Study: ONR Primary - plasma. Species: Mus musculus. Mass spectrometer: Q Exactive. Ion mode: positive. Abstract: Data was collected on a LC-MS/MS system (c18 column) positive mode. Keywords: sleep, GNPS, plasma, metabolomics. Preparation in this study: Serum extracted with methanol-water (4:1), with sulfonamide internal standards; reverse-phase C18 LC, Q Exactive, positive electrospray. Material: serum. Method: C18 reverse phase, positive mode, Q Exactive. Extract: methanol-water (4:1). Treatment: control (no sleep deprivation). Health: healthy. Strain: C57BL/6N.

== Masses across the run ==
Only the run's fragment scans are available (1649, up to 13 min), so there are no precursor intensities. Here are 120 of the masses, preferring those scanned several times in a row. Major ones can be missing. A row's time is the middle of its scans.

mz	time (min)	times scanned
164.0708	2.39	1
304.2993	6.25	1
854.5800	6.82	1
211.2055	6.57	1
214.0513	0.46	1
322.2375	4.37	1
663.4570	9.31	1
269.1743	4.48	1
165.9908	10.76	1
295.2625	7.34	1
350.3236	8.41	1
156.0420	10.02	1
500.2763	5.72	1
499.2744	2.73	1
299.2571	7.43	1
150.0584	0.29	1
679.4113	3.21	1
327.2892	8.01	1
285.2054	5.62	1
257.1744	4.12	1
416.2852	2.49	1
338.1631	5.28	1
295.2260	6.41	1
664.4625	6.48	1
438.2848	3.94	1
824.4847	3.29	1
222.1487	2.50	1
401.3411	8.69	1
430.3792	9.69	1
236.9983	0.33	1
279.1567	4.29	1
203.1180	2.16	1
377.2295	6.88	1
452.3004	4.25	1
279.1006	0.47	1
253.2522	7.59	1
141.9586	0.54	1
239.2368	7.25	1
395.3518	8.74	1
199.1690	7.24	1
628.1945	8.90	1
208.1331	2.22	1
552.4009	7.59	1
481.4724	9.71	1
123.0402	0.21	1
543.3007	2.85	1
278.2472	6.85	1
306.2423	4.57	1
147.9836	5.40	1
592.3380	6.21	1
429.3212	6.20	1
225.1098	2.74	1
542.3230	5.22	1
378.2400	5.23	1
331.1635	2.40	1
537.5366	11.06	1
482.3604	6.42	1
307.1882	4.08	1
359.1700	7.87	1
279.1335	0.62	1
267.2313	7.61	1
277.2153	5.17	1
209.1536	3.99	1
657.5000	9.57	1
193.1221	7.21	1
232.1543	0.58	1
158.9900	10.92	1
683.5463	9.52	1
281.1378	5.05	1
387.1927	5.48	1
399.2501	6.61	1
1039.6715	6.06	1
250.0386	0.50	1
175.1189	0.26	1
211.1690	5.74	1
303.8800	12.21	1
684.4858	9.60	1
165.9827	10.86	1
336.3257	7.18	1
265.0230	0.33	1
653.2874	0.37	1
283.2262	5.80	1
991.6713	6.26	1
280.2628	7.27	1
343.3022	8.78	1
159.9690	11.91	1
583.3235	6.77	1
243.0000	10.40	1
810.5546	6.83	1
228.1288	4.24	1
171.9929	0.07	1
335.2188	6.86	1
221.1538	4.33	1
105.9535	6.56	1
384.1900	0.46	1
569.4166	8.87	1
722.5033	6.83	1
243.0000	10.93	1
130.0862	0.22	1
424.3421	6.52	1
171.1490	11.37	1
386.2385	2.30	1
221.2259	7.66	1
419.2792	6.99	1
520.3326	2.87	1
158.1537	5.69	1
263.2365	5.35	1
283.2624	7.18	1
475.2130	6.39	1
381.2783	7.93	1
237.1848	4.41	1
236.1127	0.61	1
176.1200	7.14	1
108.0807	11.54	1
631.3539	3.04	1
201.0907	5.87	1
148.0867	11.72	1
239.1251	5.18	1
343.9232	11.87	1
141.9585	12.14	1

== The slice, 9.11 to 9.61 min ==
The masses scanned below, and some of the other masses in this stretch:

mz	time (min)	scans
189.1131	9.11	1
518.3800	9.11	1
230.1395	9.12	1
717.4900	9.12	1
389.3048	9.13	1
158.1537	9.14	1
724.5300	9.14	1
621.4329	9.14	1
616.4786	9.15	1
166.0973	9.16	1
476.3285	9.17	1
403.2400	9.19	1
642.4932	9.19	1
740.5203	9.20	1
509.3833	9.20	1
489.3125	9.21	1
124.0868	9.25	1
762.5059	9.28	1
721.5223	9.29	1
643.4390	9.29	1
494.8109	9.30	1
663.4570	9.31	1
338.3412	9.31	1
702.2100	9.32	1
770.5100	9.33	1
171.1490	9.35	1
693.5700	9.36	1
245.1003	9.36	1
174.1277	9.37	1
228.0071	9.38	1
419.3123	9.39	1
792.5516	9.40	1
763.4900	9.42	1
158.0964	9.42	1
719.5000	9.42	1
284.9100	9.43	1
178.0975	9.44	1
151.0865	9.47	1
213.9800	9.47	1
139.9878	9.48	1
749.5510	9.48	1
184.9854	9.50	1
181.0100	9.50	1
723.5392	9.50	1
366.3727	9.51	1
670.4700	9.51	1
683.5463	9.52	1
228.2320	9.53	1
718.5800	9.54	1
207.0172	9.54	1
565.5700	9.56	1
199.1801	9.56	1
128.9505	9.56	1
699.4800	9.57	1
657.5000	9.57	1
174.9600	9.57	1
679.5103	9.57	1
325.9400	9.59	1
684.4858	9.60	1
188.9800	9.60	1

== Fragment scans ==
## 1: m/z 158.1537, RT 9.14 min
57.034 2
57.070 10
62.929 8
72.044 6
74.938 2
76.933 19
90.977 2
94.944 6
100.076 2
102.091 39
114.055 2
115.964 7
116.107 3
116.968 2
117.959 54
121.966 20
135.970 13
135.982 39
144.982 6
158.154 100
C9H20NO+; most likely C9H19NO as [M+H]+. No structure assigned.

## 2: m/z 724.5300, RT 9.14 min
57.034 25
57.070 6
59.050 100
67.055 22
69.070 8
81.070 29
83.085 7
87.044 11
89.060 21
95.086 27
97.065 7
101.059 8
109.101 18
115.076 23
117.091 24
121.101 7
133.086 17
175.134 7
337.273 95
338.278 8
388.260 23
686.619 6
A weak lead: PE O-36:5, C41H74NO7P, [M+H]+. This scan alone may not settle the call. Estimated probability 0.58.
Peak formulas, by exact mass: 57.034 C3H5O+ | 57.070 C4H9+ | 59.050 C3H7O+ | 67.055 C5H7+ | 69.070 C5H9+ | 81.070 C6H9+ | 83.085 C6H11+ | 87.044 C4H7O2+ | 95.086 C7H11+ | 97.065 C6H9O+ | 101.059 C5H9O2+ | 109.101 C8H13+ | 115.076 C6H11O2+ | 117.091 C6H13O2+ | 121.101 C9H13+ | 175.134 C9H19O3+ | 337.273 C21H37O3+ | 388.260 C20H39NO4P+

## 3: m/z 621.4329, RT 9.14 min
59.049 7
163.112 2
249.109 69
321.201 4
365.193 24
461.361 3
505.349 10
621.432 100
C34H62NaO8+; most likely C34H62O8 as [M+Na]+. No structure assigned. This scan alone may not settle the call. Estimated probability 0.88.
Peak formulas, by exact mass: 59.049 C3H7O+ | 249.109 C12H18NaO4+ | 365.193 C18H30NaO6+ | 505.349 C28H50NaO6+ | 621.432 C34H62NaO8+ (precursor)

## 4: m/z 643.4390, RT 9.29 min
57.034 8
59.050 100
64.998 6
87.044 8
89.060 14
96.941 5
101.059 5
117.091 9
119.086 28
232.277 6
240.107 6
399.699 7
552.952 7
By mass alone: 119.086 C9H11+, 117.091 C6H13O2+, 89.060 C4H9O2+, 87.044 C4H7O2+, 59.050 C3H7O+, 57.034 C3H5O+. No confident formula. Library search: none.

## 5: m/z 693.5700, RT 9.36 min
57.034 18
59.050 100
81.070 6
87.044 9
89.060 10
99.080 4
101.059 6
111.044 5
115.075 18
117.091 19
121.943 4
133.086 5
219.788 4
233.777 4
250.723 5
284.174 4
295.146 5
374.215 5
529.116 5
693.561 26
By mass alone: 133.086 C6H13O3+, 117.091 C6H13O2+, 111.044 C6H7O2+, 89.060 C4H9O2+, 87.044 C4H7O2+, 81.070 C6H9+, 59.050 C3H7O+, 57.034 C3H5O+. Tentative formulas, best first: C39H83O5P2+, score 0.12. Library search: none.

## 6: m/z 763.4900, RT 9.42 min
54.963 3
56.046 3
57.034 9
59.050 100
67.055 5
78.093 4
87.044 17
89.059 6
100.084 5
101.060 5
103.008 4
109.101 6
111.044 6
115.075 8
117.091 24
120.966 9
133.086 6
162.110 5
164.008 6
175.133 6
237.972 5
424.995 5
By mass alone: 117.091 C6H13O2+, 109.101 C8H13+, 89.059 C4H9O2+, 87.044 C4H7O2+, 59.050 C3H7O+, 57.034 C3H5O+. No confident formula. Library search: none.

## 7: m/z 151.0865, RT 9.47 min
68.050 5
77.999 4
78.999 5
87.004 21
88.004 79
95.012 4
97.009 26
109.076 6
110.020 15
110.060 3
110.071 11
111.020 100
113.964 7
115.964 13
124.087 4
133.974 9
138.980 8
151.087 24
Ion formula probably C8H11N2O+. Much of the strong signal is not assigned to this ion.

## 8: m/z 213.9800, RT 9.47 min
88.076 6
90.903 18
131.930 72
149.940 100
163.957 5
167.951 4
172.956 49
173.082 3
Likely inorganic or metal-containing ion. Estimated probability 0.80.

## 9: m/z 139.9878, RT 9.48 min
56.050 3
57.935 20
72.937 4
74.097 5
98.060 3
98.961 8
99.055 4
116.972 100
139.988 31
Likely inorganic or metal-containing ion. This scan alone may not settle the call. Estimated probability 0.78.

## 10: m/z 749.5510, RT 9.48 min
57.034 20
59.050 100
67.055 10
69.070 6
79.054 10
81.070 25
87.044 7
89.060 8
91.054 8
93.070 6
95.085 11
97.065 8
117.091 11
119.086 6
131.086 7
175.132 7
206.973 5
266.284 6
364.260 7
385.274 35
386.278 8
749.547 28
By mass alone: 131.086 C10H11+, 119.086 C9H11+, 117.091 C6H13O2+, 97.065 C6H9O+, 95.085 C7H11+, 93.070 C7H9+, 91.054 C7H7+, 89.060 C4H9O2+, 87.044 C4H7O2+, 81.070 C6H9+, 79.054 C6H7+, 69.070 C5H9+, 67.055 C5H7+, 59.050 C3H7O+, 57.034 C3H5O+. Tentative formulas, best first: C51H73O4+, score 0.32; C39H77N2O11+, score 0.27. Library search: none.

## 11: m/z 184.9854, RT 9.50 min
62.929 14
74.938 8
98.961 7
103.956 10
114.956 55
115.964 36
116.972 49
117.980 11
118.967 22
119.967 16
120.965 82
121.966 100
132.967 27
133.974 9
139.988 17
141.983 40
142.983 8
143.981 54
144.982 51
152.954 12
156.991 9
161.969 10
Likely inorganic or metal-containing ion. Estimated probability 0.80.

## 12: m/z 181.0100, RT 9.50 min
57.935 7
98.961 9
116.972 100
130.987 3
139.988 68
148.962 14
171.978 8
Likely inorganic or metal-containing ion. Estimated probability 0.80.

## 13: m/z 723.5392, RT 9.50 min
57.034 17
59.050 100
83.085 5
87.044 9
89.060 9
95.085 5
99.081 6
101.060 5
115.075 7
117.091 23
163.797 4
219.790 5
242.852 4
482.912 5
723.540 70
Tentative formulas, best first: C42H75O9+, score 0.81. The first would be C42H74O9 as [M+H]+. Under C42H75O9+: assigned product ions: 117.091 C6H13O2+, 115.075 C6H11O2+, 101.060 C5H9O2+, 99.081 C6H11O+, 95.085 C7H11+, 87.044 C4H7O2+, 83.085 C6H11+, 59.050 C3H7O+, 57.034 C3H5O+. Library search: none.

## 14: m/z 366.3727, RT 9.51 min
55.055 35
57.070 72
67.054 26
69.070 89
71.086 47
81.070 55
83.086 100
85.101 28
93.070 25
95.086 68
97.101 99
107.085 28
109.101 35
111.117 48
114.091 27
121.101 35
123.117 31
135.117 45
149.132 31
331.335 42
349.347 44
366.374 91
C24H48NO+; most likely C24H47NO as [M+H]+. No structure assigned. Estimated probability 0.95. Likely class: Fatty Acyls.
Peak formulas, by exact mass: 55.055 C4H7+ | 57.070 C4H9+ | 67.054 C5H7+ | 69.070 C5H9+ | 71.086 C5H11+ | 81.070 C6H9+ | 83.086 C6H11+ | 85.101 C6H13+ | 93.070 C7H9+ | 95.086 C7H11+ | 97.101 C7H13+ | 107.085 C8H11+ | 109.101 C8H13+ | 111.117 C8H15+ | 114.091 C6H12NO+ | 121.101 C9H13+ | 123.117 C9H15+ | 135.117 C10H15+ | 149.132 C11H17+ | 331.335 C24H43+ loss of H2O + NH3 | 349.347 C24H45O+ loss of NH3 | 366.374 C24H48NO+ (precursor)

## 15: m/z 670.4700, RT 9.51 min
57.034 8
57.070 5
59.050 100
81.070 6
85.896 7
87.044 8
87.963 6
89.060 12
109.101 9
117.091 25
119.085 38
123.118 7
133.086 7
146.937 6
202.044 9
Ion formula probably C40H64NO7+. This scan alone may not settle the call. Estimated probability 0.76.
Peak formulas, by exact mass: 57.034 C3H5O+ | 57.070 C4H9+ | 59.050 C3H7O+ | 81.070 C6H9+ | 87.044 C4H7O2+ | 109.101 C8H13+ | 117.091 C6H13O2+ | 119.085 C9H11+

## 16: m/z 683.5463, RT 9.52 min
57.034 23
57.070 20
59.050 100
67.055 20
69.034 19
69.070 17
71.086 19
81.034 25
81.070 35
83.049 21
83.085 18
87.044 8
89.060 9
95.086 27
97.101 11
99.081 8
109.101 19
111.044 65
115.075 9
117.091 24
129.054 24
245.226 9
Tentative formulas, best first: C40H75O8+, score 0.69. The first would be C40H74O8 as [M+H]+. Under C40H75O8+: fragments: 245.226 C18H29+, 129.054 C6H9O3+, 117.091 C6H13O2+, 115.075 C6H11O2+, 111.044 C6H7O2+, 109.101 C8H13+, 99.081 C6H11O+, 97.101 C7H13+, 95.086 C7H11+, 87.044 C4H7O2+, 83.085 C6H11+, 83.049 C5H7O+, 81.070 C6H9+, 81.034 C5H5O+, 71.086 C5H11+, 69.070 C5H9+, 69.034 C4H5O+, 67.055 C5H7+, 59.050 C3H7O+, 57.070 C4H9+, 57.034 C3H5O+. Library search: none.

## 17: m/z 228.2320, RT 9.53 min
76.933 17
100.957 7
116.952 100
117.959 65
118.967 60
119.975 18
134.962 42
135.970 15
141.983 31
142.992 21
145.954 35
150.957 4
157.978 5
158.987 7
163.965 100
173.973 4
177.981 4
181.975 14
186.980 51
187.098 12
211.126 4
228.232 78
Likely inorganic or metal-containing ion. Estimated probability 0.80.

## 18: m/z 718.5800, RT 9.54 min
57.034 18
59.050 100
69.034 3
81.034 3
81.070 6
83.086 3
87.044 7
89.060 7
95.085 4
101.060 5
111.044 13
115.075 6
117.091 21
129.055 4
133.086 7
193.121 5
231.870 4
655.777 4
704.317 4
Ion formula probably C40H80NO9+. This scan alone may not settle the call. Estimated probability 0.79.
Peak formulas, by exact mass: 57.034 C3H5O+ | 59.050 C3H7O+ | 81.070 C6H9+ | 87.044 C4H7O2+ | 101.060 C5H9O2+ | 111.044 C6H7O2+ | 115.075 C6H11O2+ | 117.091 C6H13O2+ | 129.055 C6H9O3+ | 193.121 C12H17O2+

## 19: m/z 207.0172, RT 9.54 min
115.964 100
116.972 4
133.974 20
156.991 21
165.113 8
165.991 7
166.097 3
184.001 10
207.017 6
Likely inorganic or metal-containing ion. This scan alone may not settle the call. Estimated probability 0.78.

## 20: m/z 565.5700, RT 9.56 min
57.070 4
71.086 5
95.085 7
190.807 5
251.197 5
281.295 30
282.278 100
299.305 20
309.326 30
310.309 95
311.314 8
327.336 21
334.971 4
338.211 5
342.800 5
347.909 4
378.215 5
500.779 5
Likely N-[2-(hexadecanoylamino)ethyl]octadecanamide, CCCCCCCCCCCCCCCCCC(=O)NCCNC(=O)CCCCCCCCCCCCCCC or a close isomer (C36H72N2O2, [M+H]+). Estimated probability 0.73. Likely class: Fatty Acyls.
Peak formulas, by exact mass: 57.070 C4H9+ | 71.086 C5H11+ | 95.085 C7H11+ | 281.295 C18H37N2+ | 282.278 C18H36NO+ | 299.305 C18H39N2O+ | 309.326 C20H41N2+ | 327.336 C20H43N2O+

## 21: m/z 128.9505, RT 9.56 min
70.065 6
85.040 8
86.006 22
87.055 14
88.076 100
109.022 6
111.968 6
No confident formula. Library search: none.

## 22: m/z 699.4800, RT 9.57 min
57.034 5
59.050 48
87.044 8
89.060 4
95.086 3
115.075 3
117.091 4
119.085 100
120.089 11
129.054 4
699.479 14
By mass alone: 119.085 C9H11+, 87.044 C4H7O2+, 59.050 C3H7O+. No confident formula. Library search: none.

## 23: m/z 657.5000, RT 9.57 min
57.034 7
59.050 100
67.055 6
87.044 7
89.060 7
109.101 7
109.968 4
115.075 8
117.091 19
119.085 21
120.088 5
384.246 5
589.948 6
By mass alone: 119.085 C9H11+, 109.101 C8H13+, 89.060 C4H9O2+, 87.044 C4H7O2+, 67.055 C5H7+, 59.050 C3H7O+, 57.034 C3H5O+. Tentative formulas, best first: C43H65N2O3+, score 0.08. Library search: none.

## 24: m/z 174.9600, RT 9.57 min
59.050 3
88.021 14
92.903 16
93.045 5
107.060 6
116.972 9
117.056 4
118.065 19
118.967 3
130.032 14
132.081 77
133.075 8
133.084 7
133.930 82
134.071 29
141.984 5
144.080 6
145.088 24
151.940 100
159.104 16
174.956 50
Likely inorganic or metal-containing ion. This scan alone may not settle the call. Estimated probability 0.78.

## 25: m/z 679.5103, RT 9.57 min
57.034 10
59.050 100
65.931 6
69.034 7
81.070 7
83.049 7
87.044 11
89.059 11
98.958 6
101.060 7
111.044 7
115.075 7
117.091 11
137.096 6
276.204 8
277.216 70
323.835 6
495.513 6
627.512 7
Tentative formulas, best first: C35H71N2O10+, score 0.52. The first would be C35H67NO10 as [M+NH4]+. Under C35H71N2O10+: fragment formulas: 495.513 C33H67O2+, 277.216 C18H29O2+, 137.096 C9H13O+, 117.091 C6H13O2+, 115.075 C6H11O2+, 111.044 C6H7O2+, 101.060 C5H9O2+, 87.044 C4H7O2+, 83.049 C5H7O+, 81.070 C6H9+, 69.034 C4H5O+, 59.050 C3H7O+, 57.034 C3H5O+. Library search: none.

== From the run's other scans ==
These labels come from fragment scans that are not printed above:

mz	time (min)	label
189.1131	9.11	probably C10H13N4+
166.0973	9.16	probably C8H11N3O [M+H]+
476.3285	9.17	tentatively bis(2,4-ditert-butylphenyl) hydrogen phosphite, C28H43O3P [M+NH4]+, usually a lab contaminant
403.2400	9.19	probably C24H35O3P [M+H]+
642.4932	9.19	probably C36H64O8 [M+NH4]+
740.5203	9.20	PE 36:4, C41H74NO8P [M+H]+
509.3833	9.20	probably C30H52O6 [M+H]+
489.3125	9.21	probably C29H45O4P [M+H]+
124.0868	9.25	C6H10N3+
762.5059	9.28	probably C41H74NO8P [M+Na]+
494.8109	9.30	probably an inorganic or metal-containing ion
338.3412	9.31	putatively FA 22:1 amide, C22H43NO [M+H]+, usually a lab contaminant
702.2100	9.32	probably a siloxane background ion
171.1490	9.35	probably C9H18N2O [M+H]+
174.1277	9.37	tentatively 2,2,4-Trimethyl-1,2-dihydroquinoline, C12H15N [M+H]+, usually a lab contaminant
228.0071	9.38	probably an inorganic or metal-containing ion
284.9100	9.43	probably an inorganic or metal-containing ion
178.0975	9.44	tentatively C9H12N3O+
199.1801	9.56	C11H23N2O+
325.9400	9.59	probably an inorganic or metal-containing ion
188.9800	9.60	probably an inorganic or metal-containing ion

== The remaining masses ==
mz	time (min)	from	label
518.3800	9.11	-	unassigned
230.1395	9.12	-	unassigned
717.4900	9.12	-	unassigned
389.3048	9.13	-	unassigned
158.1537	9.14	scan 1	probably C9H19NO [M+H]+
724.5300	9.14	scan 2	tentatively PE O-36:5, C41H74NO7P [M+H]+
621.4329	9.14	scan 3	probably C34H62O8 [M+Na]+
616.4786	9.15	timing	probably [M+NH4]+ of the molecule that gives 621.4329 (C34H62O8)
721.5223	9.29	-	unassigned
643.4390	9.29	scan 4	unassigned
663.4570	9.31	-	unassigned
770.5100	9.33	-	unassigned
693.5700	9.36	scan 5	unassigned
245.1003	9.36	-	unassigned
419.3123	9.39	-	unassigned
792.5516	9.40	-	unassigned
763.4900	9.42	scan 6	unassigned
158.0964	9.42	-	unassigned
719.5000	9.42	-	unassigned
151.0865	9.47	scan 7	tentatively C8H11N2O+ (the spectrum may be mixed)
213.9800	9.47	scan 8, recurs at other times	probably an inorganic or metal-containing ion (perhaps background, or a peak's tail)
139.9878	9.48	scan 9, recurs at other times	probably an inorganic or metal-containing ion (perhaps background, or a peak's tail)
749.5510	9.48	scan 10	unassigned
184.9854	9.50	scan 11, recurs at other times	probably an inorganic or metal-containing ion (perhaps background, or a peak's tail)
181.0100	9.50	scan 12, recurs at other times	probably an inorganic or metal-containing ion (perhaps background, or a peak's tail)
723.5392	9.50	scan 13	unassigned
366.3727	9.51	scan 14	probably C24H47NO [M+H]+
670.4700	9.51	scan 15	tentatively C40H64NO7+
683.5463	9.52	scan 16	unassigned
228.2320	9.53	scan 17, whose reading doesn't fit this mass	unassigned
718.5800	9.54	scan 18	tentatively C40H80NO9+
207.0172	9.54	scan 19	probably an inorganic or metal-containing ion
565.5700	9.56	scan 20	likely N-[2-(hexadecanoylamino)ethyl]octadecanamide or an isomer, C36H72N2O2 [M+H]+, usually a lab contaminant
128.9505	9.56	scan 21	unassigned
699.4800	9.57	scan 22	unassigned
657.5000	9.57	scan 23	unassigned
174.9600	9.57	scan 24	probably an inorganic or metal-containing ion
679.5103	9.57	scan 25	unassigned
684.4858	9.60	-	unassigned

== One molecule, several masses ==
- At 9.14 min, 2 masses probably come from one molecule, C34H62O8: 621.4329 [M+Na]+ and 616.4786 [M+NH4]+.